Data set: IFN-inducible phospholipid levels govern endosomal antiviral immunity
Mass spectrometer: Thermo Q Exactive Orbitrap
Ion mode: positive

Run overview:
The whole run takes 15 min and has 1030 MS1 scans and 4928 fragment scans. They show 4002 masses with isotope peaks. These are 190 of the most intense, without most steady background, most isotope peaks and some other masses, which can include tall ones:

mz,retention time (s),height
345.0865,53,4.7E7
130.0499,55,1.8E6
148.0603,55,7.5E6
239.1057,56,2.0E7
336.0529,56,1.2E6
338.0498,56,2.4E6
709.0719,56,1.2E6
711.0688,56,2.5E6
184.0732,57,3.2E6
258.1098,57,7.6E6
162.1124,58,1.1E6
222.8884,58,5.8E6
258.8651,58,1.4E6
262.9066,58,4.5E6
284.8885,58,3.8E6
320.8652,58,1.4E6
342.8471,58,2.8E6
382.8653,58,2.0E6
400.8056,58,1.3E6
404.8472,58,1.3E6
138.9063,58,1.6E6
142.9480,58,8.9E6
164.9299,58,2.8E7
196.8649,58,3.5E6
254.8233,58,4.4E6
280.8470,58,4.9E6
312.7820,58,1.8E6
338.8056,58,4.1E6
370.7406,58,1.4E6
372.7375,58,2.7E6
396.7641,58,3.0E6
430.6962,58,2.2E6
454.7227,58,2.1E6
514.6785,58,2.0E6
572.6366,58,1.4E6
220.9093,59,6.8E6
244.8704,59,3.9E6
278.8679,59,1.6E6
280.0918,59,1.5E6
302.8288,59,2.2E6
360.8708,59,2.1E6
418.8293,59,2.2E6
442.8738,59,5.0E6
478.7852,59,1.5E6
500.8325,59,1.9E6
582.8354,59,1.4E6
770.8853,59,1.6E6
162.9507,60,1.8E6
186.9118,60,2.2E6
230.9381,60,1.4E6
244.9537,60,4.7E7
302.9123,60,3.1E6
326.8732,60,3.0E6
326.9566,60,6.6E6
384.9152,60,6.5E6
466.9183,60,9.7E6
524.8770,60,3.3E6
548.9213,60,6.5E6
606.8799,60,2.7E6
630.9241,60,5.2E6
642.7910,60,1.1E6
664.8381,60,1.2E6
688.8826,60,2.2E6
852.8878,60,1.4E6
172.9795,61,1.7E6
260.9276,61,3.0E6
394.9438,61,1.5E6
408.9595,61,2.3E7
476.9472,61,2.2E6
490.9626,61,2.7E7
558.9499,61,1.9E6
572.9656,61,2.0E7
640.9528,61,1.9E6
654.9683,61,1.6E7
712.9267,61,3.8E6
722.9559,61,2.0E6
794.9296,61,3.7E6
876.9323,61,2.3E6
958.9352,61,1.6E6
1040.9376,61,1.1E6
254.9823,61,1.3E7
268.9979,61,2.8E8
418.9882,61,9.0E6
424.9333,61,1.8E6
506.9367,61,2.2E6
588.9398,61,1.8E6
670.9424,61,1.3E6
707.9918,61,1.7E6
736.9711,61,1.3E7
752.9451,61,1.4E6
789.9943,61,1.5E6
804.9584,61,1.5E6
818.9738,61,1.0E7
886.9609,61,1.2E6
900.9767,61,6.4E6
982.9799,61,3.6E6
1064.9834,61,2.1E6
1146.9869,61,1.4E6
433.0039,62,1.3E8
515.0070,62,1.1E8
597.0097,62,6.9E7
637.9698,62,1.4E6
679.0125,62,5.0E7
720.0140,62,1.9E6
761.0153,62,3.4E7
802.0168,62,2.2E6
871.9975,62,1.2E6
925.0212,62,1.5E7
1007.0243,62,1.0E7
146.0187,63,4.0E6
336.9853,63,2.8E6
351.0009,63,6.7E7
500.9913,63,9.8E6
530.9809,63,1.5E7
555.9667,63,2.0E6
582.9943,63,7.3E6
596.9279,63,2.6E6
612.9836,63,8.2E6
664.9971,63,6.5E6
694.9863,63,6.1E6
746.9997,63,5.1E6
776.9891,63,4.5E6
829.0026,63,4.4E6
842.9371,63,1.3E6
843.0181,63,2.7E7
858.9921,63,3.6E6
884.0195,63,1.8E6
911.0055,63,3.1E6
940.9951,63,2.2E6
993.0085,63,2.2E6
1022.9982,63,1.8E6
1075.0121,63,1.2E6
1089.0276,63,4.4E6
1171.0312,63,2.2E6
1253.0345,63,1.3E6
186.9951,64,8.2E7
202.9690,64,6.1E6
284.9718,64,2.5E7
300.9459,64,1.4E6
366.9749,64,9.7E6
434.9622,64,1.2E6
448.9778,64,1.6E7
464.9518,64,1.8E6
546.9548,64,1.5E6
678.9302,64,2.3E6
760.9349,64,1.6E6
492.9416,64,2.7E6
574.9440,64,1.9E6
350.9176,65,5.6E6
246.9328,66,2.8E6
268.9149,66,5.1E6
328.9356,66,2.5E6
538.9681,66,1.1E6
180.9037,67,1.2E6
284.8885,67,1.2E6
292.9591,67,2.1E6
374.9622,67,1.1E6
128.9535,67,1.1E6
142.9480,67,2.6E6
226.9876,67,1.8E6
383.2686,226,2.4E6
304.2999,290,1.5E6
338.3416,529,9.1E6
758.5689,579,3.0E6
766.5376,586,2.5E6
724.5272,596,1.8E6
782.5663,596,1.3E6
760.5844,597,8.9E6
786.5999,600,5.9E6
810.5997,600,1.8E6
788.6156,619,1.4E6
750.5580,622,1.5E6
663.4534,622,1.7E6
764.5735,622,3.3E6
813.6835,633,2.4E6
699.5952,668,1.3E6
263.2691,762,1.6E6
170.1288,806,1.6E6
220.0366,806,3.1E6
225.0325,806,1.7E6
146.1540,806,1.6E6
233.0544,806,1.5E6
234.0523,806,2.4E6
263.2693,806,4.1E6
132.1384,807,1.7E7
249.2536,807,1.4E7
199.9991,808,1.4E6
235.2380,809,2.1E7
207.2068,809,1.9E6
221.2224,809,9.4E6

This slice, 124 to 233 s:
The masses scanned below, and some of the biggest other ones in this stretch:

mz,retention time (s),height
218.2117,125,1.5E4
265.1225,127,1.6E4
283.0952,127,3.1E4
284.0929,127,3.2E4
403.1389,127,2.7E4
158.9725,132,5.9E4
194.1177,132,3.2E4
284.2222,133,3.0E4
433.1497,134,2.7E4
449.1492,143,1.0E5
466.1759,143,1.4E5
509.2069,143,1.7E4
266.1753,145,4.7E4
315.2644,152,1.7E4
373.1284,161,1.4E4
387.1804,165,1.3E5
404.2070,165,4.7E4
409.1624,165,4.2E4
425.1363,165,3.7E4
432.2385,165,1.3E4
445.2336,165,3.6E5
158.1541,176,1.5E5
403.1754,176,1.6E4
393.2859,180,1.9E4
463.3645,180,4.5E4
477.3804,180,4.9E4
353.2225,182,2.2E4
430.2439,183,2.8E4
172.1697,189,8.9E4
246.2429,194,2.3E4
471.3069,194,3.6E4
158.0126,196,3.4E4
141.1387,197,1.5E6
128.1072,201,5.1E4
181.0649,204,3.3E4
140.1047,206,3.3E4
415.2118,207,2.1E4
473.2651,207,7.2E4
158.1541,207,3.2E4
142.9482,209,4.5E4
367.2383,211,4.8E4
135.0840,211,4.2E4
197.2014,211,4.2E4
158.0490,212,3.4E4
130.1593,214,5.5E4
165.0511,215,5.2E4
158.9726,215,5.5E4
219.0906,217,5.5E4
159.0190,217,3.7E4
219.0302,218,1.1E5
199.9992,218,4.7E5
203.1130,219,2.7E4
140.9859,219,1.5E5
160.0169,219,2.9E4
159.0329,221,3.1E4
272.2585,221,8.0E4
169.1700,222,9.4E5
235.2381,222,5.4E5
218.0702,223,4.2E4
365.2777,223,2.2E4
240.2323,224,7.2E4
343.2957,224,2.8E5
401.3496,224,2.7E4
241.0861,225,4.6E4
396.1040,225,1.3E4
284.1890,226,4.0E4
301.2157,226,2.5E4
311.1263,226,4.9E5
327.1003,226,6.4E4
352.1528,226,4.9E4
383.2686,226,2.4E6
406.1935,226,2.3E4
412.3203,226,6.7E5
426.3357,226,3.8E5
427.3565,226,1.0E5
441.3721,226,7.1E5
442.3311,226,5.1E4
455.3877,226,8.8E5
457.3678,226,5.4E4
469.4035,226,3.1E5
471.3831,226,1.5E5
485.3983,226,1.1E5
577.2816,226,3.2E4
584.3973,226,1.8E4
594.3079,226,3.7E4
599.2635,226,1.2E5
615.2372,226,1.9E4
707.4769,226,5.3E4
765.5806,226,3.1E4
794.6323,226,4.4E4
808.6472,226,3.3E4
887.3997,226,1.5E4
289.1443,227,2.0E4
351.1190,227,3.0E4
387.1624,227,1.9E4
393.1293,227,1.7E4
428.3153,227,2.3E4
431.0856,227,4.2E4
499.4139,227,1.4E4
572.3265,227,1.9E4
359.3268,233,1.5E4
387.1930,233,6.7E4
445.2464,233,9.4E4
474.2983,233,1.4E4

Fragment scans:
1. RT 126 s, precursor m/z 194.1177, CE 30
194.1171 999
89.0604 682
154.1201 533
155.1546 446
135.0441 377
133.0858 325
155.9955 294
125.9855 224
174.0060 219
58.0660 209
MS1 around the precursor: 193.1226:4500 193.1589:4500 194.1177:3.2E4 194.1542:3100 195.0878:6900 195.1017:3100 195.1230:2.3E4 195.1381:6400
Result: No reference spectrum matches. No confident formula. Mass differences fit C3H9N to 135.0441. By mass alone: 89.0604 C4H9O2+, 58.0660 C3H8N+. Possible markers: 89.0604 (polyethylene glycol unit).

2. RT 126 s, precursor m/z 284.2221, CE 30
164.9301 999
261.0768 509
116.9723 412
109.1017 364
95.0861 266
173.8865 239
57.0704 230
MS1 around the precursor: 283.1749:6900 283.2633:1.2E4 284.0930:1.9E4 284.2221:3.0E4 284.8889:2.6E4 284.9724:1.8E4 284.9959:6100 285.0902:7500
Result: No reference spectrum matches. No confident formula. By mass alone: 109.1017 C8H13+, 95.0861 C7H11+, 57.0704 C4H9+. The spectrum may be mixed.

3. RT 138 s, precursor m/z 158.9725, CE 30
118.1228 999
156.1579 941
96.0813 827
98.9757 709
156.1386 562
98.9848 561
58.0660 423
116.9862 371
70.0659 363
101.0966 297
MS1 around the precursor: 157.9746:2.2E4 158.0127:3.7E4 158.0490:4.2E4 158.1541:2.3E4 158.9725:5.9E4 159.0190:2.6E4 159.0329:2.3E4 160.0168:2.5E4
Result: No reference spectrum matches. No confident formula. The spectrum may be mixed.

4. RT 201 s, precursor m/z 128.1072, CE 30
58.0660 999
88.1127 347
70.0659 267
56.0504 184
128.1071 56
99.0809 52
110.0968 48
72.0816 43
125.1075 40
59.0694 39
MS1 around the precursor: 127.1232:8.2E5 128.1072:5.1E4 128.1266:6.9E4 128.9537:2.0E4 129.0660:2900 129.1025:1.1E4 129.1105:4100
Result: Likely formula C7H13NO ([M+H]+, ion C7H14NO+). The spectrum may be mixed.
Annotated peaks: 56.0504 C3H6N+ loss of C4H8O; 58.0660 C3H8N+ loss of C4H6O; 70.0659 C4H8N+ loss of C3H6O; 72.0816 C4H10N+ loss of C3H4O; 99.0809 C6H11O+ loss of CH3N; 110.0968 C7H12N+ loss of H2O; 128.1071 precursor

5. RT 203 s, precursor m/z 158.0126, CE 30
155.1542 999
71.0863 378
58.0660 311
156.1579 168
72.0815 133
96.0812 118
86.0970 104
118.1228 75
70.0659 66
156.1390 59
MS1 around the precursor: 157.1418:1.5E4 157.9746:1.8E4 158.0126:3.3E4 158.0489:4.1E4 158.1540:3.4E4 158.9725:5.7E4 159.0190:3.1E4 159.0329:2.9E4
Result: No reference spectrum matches. No confident formula. The spectrum may be mixed.

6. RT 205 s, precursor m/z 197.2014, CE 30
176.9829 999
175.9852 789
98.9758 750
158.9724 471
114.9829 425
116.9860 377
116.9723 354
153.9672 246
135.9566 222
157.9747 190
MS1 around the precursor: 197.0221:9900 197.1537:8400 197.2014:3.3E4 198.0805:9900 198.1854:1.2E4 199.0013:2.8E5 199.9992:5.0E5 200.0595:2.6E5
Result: Tentative composition C12H25N2+. The call may need more than this one scan. Some main peaks are unassigned, so the spectrum may be mixed.

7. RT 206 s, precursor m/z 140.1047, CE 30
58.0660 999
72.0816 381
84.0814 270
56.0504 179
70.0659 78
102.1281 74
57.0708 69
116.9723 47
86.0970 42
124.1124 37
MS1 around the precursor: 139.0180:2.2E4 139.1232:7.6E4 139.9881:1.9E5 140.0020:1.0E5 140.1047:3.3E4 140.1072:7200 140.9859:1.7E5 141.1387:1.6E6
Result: Tentative composition C6H15NNaO+. The spectrum may be mixed.
Annotated peaks: 56.0504 C3H6N+; 57.0708 C4H9+ loss of C2H6NNaO; 58.0660 C3H8N+ loss of C3H7NaO; 70.0659 C4H8N+; 72.0816 C4H10N+ loss of C2H5NaO; 84.0814 C5H10N+; 86.0970 C5H12N+ loss of CH3NaO
Chance of each structure for C6H15NO [M+Na]+: N,N-Diethylethanolamine, CCN(CC)CCO 0.15; none of these 0.85

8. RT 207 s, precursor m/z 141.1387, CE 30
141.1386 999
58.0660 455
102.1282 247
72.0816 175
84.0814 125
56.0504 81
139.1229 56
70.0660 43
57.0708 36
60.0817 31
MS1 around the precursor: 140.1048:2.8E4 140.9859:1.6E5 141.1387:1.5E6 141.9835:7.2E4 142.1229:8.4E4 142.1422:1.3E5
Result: Likely formula C8H16N2 ([M+H]+, ion C8H17N2+).
Annotated peaks: 56.0504 C3H6N+ loss of C5H11N; 57.0708 C4H9+ loss of C4H8N2; 58.0660 C3H8N+ loss of C5H9N; 60.0817 C3H10N+ loss of C5H7N; 70.0660 C4H8N+ loss of C4H9N; 72.0816 C4H10N+ loss of C4H7N; 84.0814 C5H10N+ loss of C3H7N; 102.1282 C6H16N+ loss of C2HN; 141.1386 precursor

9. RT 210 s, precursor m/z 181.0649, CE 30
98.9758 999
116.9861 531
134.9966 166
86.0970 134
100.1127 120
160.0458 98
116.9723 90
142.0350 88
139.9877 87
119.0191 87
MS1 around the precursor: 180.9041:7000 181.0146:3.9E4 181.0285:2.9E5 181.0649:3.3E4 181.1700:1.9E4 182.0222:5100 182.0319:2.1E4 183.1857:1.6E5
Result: Tentative composition C5H13N2O3S+. The call may need more than this one scan. Some main peaks are unassigned, so the spectrum may be mixed. The spectrum may be mixed.

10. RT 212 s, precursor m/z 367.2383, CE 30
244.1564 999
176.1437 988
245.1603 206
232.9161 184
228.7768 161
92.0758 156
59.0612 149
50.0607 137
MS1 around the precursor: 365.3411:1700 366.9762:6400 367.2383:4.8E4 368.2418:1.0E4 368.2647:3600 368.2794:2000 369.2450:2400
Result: Tentative composition C23H31N2O2+. This scan alone may not settle the call.

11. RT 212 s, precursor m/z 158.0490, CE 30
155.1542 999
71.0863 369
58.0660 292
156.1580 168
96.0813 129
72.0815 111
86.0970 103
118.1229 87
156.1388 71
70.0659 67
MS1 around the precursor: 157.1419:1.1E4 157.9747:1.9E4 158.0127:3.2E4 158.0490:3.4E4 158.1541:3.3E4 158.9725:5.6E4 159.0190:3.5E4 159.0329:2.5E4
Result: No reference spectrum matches. No confident formula. By mass alone: 70.0659 C4H8N+. The spectrum may be mixed.

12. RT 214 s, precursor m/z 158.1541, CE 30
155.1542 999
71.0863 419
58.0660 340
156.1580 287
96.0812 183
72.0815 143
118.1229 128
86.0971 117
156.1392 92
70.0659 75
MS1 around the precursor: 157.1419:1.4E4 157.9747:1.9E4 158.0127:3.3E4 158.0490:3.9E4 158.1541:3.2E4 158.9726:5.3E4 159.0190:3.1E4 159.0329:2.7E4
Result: Likely formula C9H19NO ([M+H]+, ion C9H20NO+). The spectrum may be mixed.
Annotated peaks: 58.0660 C3H8N+; 70.0659 C4H8N+ loss of C5H12O; 71.0863 C5H11+ loss of C4H9NO; 72.0815 C4H10N+ loss of C5H10O; 86.0971 C5H12N+ loss of C4H8O; 96.0812 C6H10N+; 118.1229 C6H16NO+ loss of C3H4

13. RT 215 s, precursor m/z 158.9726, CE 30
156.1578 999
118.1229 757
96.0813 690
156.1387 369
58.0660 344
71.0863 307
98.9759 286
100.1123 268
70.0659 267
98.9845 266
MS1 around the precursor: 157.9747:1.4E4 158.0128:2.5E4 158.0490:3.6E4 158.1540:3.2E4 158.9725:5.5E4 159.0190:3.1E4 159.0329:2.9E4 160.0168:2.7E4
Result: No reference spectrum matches. No confident formula. The spectrum may be mixed.

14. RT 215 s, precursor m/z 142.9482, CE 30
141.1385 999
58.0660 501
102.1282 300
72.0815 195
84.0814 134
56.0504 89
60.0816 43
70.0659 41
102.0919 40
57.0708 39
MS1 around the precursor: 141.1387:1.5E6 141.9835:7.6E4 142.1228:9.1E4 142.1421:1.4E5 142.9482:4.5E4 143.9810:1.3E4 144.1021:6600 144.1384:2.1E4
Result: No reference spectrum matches. No confident formula. The spectrum may be mixed.

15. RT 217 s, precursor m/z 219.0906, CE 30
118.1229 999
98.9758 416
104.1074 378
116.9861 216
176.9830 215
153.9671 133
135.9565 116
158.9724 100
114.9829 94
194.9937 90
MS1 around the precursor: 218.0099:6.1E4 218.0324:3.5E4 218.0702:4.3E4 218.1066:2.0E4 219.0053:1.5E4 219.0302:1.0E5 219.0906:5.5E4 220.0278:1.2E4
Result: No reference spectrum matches. No confident formula. By mass alone: 118.1229 C6H16NO+, 104.1074 C5H14NO+. Possible markers: 104.1074 (choline). The spectrum may be mixed.

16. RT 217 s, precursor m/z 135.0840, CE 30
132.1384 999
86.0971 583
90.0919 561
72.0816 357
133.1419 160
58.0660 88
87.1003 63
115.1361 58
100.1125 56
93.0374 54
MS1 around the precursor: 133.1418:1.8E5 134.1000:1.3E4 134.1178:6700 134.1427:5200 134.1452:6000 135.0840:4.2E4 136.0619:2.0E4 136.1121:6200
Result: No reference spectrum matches. No confident formula. By mass alone: 72.0816 C4H10N+.

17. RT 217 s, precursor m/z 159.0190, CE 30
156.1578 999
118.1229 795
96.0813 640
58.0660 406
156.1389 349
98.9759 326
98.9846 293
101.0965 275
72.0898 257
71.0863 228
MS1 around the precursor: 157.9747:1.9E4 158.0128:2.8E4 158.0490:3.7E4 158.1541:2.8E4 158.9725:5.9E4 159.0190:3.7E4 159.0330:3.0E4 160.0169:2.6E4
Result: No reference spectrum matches. No confident formula. The spectrum may be mixed.

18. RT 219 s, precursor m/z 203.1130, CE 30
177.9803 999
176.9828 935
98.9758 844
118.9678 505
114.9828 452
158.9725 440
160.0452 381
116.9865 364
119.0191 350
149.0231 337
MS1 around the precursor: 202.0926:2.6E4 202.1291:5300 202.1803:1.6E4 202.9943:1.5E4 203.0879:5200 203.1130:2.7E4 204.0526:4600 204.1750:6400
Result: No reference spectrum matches. No confident formula. The spectrum may be mixed.

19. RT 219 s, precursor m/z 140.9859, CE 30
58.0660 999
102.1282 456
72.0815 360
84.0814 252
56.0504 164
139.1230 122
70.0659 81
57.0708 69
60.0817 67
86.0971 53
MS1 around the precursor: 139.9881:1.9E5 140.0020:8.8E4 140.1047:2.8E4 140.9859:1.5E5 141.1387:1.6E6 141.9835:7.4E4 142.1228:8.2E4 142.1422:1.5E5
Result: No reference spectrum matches. No confident formula. The spectrum may be mixed.

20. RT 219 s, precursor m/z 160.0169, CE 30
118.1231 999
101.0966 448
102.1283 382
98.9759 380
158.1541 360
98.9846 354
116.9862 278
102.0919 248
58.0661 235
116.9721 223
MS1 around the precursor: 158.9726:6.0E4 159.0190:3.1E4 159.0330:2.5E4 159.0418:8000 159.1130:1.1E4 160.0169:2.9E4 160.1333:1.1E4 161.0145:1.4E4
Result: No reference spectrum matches. No confident formula. The spectrum may be mixed.

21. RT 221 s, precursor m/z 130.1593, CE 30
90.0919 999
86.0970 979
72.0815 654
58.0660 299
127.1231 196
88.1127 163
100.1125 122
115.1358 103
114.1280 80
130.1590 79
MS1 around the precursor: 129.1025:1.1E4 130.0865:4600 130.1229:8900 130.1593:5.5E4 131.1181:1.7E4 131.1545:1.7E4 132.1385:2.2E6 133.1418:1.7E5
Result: Composition C8H20N+; not identified further. Class: Organonitrogen compounds.
Annotated peaks: 58.0660 C3H8N+ loss of C5H12; 72.0815 C4H10N+ loss of C4H10; 86.0970 C5H12N+ loss of C3H8; 88.1127 C5H14N+ loss of C3H6; 100.1125 C6H14N+ loss of C2H6; 114.1280 C7H16N+ loss of CH4; 130.1590 precursor
Chance of each structure for C8H20N [M]+: diethyl-methyl-propylazanium, CCC[N+](C)(CC)CC 0.06; Tetraethylammonium, CC[N+](CC)(CC)CC 0.04; none of these 0.90

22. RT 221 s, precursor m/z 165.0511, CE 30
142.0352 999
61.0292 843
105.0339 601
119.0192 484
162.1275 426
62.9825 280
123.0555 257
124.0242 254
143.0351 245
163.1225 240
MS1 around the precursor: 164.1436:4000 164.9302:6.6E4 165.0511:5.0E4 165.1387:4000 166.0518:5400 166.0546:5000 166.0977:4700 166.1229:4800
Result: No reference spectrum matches. No confident formula. By mass alone: 61.0292 C2H5O2+. The spectrum may be mixed.

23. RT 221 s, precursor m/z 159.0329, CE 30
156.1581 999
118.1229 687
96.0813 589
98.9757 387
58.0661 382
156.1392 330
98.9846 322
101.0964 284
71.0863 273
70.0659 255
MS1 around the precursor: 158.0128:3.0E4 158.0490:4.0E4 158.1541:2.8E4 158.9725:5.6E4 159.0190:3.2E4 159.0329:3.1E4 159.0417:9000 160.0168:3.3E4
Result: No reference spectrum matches. No confident formula. By mass alone: 70.0659 C4H8N+. Possible markers: 70.0659 (proline immonium). The spectrum may be mixed.

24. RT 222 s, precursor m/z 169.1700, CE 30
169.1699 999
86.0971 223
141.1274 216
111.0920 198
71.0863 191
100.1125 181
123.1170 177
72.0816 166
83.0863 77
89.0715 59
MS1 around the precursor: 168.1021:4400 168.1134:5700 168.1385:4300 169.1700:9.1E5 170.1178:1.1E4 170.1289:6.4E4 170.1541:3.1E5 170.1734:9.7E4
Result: Tentative composition C10H21N2+.
Annotated peaks: 71.0863 C5H11+ loss of C5H10N2; 72.0816 C4H10N+ loss of C6H11N; 83.0863 C6H11+ loss of C4H10N2; 86.0971 C5H12N+ loss of C5H9N; 100.1125 C6H14N+ loss of C4H7N; 111.0920 C6H11N2+ loss of C4H10; 123.1170 C9H15+ loss of CH6N2; 169.1699 precursor

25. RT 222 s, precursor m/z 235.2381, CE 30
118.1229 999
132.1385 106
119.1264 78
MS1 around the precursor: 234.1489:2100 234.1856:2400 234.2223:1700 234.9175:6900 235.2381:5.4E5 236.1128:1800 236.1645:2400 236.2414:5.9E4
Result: Possibly a dimer of the ion at 118.1229. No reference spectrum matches. No confident formula. By mass alone: 132.1385 C7H18NO+, 118.1229 C6H16NO+.

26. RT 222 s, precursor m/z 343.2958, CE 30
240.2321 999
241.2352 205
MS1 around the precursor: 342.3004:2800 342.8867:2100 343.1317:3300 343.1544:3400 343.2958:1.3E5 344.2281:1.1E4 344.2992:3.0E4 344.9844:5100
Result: Composition C19H39N2O3+; not identified further.

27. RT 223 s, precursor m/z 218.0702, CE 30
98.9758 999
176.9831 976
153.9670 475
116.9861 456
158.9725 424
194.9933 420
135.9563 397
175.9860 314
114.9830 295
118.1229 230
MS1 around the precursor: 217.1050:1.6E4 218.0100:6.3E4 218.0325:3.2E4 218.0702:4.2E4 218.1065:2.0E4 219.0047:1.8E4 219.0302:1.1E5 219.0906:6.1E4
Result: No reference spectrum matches. No confident formula. The spectrum may be mixed.

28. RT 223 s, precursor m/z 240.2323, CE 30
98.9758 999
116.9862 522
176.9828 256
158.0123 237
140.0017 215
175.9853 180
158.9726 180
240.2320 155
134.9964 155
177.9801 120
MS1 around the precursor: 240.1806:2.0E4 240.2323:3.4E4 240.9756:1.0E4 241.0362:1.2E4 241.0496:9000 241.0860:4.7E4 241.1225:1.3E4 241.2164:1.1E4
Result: Composition C15H30NO+; not identified further. May be an in-source fragment. Some main peaks are unassigned, so the spectrum may be mixed. The spectrum may be mixed.

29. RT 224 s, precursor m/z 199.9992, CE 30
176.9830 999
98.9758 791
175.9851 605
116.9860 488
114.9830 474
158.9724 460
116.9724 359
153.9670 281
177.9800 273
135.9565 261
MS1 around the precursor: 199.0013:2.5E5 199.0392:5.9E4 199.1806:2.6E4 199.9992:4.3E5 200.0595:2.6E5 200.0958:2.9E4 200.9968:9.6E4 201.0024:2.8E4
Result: Likely inorganic or metal-containing ion.

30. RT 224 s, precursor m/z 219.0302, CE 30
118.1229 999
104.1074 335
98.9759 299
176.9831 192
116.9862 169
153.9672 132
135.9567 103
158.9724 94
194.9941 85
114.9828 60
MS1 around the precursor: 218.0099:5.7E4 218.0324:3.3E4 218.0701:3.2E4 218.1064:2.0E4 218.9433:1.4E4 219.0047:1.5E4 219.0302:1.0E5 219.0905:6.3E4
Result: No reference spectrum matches. No confident formula. The spectrum may be mixed.

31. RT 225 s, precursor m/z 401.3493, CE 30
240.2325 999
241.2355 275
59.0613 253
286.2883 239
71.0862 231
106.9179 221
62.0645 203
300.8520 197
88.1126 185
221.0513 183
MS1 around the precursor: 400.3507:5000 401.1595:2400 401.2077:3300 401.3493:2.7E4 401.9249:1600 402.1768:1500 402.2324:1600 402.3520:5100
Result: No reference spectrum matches. No confident formula. By mass alone: 88.1126 C5H14N+, 71.0862 C5H11+, 59.0613 C2H7N2+.

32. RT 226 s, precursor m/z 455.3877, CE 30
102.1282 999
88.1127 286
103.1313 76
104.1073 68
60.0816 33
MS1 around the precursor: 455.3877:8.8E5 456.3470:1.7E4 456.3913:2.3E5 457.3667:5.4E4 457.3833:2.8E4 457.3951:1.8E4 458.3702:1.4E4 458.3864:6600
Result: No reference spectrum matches. No confident formula. By mass alone: 104.1073 C5H14NO+, 102.1282 C6H16N+, 88.1127 C5H14N+.

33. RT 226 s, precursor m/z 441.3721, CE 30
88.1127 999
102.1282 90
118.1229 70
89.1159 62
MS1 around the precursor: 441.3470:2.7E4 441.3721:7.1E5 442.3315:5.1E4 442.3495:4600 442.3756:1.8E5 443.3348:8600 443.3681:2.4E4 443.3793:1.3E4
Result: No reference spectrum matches. No confident formula. By mass alone: 118.1229 C6H16NO+, 102.1282 C6H16N+, 88.1127 C5H14N+.

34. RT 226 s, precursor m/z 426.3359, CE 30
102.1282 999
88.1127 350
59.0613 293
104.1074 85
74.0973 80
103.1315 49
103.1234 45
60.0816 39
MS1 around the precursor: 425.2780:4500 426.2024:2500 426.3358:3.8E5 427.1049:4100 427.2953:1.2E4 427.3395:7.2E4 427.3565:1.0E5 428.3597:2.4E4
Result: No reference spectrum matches. Tentative formulas, best first: C28H44NO2+ 0.75. Assuming C28H44NO2+: assigned product ions: 104.1074 C5H14NO+, 102.1282 C6H16N+, 88.1127 C5H14N+, 74.0973 C4H12N+.

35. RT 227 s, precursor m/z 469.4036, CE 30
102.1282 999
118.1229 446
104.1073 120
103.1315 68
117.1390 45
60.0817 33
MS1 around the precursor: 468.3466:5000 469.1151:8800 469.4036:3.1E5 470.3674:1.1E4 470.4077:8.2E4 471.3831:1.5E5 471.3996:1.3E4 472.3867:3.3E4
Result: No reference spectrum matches. No confident formula. By mass alone: 118.1229 C6H16NO+, 104.1073 C5H14NO+, 102.1282 C6H16N+.

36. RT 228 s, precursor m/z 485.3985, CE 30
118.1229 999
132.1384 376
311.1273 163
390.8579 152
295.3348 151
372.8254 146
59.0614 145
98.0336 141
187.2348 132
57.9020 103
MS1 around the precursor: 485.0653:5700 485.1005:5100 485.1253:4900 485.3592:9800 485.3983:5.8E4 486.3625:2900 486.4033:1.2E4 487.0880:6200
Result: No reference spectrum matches. No confident formula. By mass alone: 132.1384 C7H18NO+, 118.1229 C6H16NO+.

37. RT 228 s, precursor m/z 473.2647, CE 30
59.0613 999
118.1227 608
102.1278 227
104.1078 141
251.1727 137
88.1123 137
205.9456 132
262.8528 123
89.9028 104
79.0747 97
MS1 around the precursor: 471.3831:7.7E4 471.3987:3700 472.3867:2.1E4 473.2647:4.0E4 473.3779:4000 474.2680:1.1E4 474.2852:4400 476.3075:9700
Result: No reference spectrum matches. No confident formula. By mass alone: 118.1227 C6H16NO+, 104.1078 C5H14NO+, 102.1278 C6H16N+, 88.1123 C5H14N+.

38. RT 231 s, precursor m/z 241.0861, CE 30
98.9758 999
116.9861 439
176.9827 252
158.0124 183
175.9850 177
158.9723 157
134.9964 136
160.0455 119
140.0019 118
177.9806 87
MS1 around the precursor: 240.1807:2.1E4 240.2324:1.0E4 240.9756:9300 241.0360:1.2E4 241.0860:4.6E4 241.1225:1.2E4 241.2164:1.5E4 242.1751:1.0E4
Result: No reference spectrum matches. No confident formula. The spectrum may be mixed.

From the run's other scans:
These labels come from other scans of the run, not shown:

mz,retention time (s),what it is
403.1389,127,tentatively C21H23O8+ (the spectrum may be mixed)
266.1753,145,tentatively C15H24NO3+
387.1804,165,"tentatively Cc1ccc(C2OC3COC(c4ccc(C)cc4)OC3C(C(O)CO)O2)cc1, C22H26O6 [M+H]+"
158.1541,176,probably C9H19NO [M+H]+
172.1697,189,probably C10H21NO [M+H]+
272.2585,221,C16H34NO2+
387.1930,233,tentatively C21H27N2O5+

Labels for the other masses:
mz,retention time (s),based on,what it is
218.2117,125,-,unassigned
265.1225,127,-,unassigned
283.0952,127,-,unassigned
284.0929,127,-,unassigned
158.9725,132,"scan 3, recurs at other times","unassigned (perhaps background, or a peak's tail)"
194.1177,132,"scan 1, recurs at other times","unassigned (perhaps background, or a peak's tail)"
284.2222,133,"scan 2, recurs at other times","unassigned (perhaps background, or a peak's tail)"
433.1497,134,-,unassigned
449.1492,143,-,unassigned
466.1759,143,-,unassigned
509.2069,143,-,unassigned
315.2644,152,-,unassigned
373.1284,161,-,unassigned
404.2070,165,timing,probably [M+NH4]+ of the molecule that gives 387.1804 (C22H26O6)
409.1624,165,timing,probably [M+Na]+ of the molecule that gives 387.1804 (C22H26O6)
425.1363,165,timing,probably [M+K]+ of the molecule that gives 387.1804 (C22H26O6)
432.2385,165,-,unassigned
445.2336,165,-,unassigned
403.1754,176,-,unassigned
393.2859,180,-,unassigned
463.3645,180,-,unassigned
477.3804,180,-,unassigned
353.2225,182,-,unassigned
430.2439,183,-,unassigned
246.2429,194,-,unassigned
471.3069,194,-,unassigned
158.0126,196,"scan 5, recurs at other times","unassigned (perhaps background, or a peak's tail)"
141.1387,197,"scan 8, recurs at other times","probably C8H16N2 [M+H]+ (perhaps background, or a peak's tail)"
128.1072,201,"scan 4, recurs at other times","probably C7H13NO [M+H]+ (the spectrum may be mixed) (perhaps background, or a peak's tail)"
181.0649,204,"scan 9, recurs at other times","tentatively C5H13N2O3S+ (the spectrum may be mixed) (perhaps background, or a peak's tail)"
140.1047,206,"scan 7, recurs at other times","tentatively C6H15NNaO+ (the spectrum may be mixed) (perhaps background, or a peak's tail)"
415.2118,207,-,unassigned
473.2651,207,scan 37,unassigned
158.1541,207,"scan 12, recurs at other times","probably C9H19NO [M+H]+ (the spectrum may be mixed) (perhaps background, or a peak's tail)"
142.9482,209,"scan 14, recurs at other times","unassigned (perhaps background, or a peak's tail)"
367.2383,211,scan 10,tentatively C23H31N2O2+
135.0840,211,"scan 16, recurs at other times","unassigned (perhaps background, or a peak's tail)"
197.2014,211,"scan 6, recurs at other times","tentatively C12H25N2+ (the spectrum may be mixed) (perhaps background, or a peak's tail)"
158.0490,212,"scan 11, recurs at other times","unassigned (perhaps background, or a peak's tail)"
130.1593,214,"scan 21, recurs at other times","C8H20N+ (perhaps background, or a peak's tail)"
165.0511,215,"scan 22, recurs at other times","unassigned (perhaps background, or a peak's tail)"
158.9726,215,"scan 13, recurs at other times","unassigned (perhaps background, or a peak's tail)"
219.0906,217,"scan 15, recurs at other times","unassigned (perhaps background, or a peak's tail)"
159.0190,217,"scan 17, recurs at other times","unassigned (perhaps background, or a peak's tail)"
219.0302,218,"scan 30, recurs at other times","unassigned (perhaps background, or a peak's tail)"
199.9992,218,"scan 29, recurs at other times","probably an inorganic or metal-containing ion (perhaps background, or a peak's tail)"
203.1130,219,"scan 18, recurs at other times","unassigned (perhaps background, or a peak's tail)"
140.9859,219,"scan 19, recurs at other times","unassigned (perhaps background, or a peak's tail)"
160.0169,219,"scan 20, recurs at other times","unassigned (perhaps background, or a peak's tail)"
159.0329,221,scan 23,unassigned
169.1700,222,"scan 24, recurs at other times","tentatively C10H21N2+ (perhaps background, or a peak's tail)"
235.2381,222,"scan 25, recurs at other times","unassigned (perhaps background, or a peak's tail)"
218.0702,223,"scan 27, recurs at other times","unassigned (perhaps background, or a peak's tail)"
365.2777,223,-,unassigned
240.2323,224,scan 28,probably C15H30NO+ (the spectrum may be mixed)
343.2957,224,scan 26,probably C19H39N2O3+
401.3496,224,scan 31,unassigned
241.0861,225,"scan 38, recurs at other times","unassigned (perhaps background, or a peak's tail)"
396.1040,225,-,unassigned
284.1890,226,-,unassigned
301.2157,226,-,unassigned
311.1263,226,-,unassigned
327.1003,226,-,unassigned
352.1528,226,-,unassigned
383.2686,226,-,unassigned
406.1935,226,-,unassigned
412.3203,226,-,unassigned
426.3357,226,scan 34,unassigned
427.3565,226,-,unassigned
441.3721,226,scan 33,unassigned
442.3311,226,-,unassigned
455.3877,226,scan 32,unassigned
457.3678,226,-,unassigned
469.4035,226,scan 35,unassigned
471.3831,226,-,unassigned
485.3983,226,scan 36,unassigned
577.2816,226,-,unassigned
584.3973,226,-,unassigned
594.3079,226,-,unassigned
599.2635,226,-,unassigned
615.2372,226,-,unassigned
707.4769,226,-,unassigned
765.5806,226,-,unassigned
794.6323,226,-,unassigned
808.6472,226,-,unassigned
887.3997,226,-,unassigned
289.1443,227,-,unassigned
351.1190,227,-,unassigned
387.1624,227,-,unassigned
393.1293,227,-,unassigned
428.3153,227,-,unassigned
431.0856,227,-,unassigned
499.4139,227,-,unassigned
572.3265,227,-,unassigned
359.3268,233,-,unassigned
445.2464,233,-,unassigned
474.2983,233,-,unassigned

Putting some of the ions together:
- At 165 s, 4 masses probably come from one molecule, tentatively Cc1ccc(C2OC3COC(c4ccc(C)cc4)OC3C(C(O)CO)O2)cc1 (C22H26O6): 387.1804 [M+H]+, 409.1624 [M+Na]+, 404.2070 [M+NH4]+ and 425.1363 [M+K]+.